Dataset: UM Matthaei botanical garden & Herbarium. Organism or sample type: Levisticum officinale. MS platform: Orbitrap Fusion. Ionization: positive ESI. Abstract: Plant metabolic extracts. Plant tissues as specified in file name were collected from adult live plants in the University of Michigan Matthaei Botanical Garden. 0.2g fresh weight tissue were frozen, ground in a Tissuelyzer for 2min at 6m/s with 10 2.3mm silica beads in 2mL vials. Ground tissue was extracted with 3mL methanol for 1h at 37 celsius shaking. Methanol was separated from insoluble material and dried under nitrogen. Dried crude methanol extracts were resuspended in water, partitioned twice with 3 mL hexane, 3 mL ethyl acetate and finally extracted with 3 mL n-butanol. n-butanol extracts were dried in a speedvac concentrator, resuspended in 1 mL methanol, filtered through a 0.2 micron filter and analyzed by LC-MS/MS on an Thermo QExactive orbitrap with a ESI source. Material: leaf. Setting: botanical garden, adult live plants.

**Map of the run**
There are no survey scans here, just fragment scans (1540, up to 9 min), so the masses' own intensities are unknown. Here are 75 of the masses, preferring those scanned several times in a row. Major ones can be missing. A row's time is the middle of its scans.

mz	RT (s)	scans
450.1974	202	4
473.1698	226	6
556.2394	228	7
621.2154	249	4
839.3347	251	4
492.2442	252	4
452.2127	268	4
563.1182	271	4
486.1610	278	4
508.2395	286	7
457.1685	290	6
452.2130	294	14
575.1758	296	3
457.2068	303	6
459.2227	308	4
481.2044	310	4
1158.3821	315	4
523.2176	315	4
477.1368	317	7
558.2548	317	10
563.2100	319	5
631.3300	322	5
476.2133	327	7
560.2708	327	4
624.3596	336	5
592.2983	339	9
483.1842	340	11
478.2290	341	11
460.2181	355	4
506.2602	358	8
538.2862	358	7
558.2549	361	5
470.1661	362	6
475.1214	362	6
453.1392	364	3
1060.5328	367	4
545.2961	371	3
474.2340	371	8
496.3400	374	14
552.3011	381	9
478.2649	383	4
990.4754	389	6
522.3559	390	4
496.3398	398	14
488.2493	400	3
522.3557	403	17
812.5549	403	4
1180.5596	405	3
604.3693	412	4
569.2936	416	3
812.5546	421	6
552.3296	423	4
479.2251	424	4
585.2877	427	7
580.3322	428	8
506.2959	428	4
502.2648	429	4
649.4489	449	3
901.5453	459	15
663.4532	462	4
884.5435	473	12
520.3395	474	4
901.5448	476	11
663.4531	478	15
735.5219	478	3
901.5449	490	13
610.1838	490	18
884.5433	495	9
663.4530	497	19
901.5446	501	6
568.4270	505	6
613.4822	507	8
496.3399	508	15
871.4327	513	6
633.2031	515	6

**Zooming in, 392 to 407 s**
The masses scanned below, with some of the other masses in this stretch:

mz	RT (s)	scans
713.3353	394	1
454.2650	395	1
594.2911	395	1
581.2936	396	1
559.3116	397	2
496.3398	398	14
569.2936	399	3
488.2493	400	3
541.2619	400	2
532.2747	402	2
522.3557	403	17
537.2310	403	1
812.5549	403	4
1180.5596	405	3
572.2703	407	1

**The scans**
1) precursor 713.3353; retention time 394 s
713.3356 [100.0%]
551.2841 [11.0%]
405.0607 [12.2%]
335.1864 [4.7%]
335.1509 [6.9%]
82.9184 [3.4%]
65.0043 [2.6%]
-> Mass differences fit C6H10O5 to 551.2841. Best ion formula, uncertain: C33H54NaO15+.

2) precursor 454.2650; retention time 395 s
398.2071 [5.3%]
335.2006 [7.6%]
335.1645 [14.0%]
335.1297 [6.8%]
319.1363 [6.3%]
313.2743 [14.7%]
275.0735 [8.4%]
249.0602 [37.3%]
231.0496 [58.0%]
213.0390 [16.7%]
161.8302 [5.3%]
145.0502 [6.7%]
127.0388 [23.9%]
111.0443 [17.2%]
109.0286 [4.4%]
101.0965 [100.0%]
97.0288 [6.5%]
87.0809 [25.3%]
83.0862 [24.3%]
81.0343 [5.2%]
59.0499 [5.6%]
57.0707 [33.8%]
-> Small ions: 127.0388 C6H7O3+, 111.0443 C6H7O2+, 101.0965 C6H13O+, 87.0809 C5H11O+, 83.0862 C6H11+. No formula scored well. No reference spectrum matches.

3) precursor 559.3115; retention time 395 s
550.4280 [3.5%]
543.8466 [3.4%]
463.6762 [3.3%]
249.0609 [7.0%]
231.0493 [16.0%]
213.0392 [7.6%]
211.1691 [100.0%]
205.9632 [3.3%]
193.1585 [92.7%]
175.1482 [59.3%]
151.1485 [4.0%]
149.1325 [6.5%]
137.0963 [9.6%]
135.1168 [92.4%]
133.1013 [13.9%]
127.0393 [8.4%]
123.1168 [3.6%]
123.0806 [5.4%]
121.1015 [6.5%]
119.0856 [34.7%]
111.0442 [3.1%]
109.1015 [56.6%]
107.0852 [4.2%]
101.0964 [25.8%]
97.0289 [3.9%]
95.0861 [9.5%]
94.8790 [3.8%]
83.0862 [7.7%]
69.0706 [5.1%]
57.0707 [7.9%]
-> Best ion formula, uncertain: C28H47O11+. Another ion of the same compound would help confirm this.

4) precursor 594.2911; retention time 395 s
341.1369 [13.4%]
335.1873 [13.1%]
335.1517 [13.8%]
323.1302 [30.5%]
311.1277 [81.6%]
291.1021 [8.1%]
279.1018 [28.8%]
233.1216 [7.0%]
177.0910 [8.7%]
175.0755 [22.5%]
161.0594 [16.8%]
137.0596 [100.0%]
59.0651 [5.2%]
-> Assigned ions: 311.1277 C19H19O4+, 279.1018 C18H15O3+, 177.0910 C11H13O2+, 175.0755 C11H11O2+, 161.0594 C10H9O2+, 137.0596 C8H9O2+. The ion is C30H44NO11+. Class: 2-arylbenzofuran flavonoids.

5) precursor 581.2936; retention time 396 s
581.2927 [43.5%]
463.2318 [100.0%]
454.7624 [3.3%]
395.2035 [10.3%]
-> Likely formula C28H46O11 ([M+Na]+, ion C28H46NaO11+). A better scan would help confirm this.

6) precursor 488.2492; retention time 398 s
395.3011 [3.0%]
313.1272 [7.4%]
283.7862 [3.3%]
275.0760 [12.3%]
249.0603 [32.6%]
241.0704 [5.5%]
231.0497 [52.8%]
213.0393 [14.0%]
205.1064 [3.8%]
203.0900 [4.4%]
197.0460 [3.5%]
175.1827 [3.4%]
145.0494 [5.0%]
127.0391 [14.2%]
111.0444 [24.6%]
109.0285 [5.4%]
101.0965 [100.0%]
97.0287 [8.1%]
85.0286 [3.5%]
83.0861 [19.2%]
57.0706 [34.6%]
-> Assigned ions: 231.0497 C9H11O7+, 101.0965 C6H13O+. Likely formula C23H34O10 ([M+NH4]+, ion C23H38NO10+).

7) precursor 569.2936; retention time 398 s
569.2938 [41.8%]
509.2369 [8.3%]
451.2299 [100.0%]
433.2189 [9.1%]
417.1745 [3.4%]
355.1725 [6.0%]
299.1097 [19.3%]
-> Best ion formula, uncertain: C29H45O11+. A better scan would help confirm this.

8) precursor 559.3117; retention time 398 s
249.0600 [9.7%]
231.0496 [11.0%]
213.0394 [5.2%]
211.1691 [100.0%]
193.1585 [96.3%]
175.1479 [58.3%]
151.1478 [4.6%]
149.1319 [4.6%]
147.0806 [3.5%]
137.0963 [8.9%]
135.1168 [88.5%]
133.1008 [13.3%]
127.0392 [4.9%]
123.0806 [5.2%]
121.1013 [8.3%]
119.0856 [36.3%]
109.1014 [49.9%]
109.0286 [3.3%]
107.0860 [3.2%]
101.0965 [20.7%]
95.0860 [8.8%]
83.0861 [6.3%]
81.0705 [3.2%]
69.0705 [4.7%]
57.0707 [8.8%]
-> Comes out with scan 5, and the two masses fit one molecule, C28H46O11, as [M+Na]+ there and [M+H]+ here. So this ion is probably C28H47O11+.

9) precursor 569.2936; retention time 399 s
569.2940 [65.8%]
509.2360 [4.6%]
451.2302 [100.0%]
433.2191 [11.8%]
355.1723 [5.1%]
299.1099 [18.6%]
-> Best ion formula, uncertain: C29H45O11+. A better scan would help confirm this.

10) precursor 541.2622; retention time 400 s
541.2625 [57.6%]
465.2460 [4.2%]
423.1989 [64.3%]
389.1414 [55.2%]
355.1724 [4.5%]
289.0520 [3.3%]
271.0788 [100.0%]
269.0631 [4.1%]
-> Candidate ion formulas, none certain: C25H42NaO11+ 0.47; C31H41O6S+ 0.21. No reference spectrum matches.

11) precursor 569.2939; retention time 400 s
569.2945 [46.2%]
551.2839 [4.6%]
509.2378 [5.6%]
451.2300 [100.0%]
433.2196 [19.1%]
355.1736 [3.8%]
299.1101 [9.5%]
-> Best ion formula, uncertain: C29H45O11+. A better scan would help confirm this.

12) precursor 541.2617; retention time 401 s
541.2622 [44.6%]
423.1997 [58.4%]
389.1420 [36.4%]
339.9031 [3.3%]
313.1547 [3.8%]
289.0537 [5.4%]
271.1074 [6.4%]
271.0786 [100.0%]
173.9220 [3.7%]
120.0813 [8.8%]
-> Best ion formula, uncertain: C25H42NaO11+. A better scan would help confirm this.

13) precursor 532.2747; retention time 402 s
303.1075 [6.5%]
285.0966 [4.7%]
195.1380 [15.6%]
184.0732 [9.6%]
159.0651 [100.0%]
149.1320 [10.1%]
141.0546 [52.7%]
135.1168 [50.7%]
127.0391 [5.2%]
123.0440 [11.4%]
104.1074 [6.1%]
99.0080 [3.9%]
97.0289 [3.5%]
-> Small ions: 141.0546 C7H9O3+, 135.1168 C10H15+, 127.0391 C6H7O3+, 123.0440 C7H7O2+, 104.1074 C5H14NO+. Candidate ion formulas, none certain: C25H42NO11+ 0.84. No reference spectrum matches.

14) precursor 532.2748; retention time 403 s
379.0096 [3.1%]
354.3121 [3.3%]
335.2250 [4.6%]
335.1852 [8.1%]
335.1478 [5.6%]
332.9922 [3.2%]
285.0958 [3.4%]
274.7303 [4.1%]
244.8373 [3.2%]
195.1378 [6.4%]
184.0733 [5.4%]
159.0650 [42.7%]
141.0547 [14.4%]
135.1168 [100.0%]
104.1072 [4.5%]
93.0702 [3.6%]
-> Small ions: 141.0547 C7H9O3+, 135.1168 C10H15+. Candidate ion formulas, none certain: C25H42NO11+ 0.71. If right, neutral C25H38O11, [M+NH4]+. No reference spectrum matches.

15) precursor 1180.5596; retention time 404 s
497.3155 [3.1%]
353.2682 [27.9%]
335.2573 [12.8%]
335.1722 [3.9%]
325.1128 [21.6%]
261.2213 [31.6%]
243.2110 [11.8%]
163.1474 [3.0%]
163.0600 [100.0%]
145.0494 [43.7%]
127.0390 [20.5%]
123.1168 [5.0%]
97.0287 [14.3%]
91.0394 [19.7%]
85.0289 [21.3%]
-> Small ions: 127.0390 C6H7O3+, 123.1168 C9H15+, 97.0287 C5H5O2+, 91.0394 C3H7O3+, 85.0289 C4H5O2+. No formula scored well. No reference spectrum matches.

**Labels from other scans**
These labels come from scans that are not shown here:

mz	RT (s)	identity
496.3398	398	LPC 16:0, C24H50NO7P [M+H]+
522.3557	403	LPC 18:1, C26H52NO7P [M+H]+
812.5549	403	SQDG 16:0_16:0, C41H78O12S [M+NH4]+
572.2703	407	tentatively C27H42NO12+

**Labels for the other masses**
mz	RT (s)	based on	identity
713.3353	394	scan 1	tentatively C33H54NaO15+
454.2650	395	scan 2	unlabelled
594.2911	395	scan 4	C30H44NO11+
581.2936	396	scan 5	probably C28H46O11 [M+Na]+
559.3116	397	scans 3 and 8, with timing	probably [M+H]+ of the molecule that gives 581.2936 (C28H46O11)
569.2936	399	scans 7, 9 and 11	tentatively C29H45O11+
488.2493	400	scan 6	probably C23H34O10 [M+NH4]+
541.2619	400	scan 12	tentatively C25H42NaO11+
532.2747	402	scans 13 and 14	unlabelled
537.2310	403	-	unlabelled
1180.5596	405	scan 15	unlabelled

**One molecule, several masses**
- At 396 s, 2 masses probably come from one molecule, C28H46O11: 581.2936 [M+Na]+ and 559.3116 [M+H]+.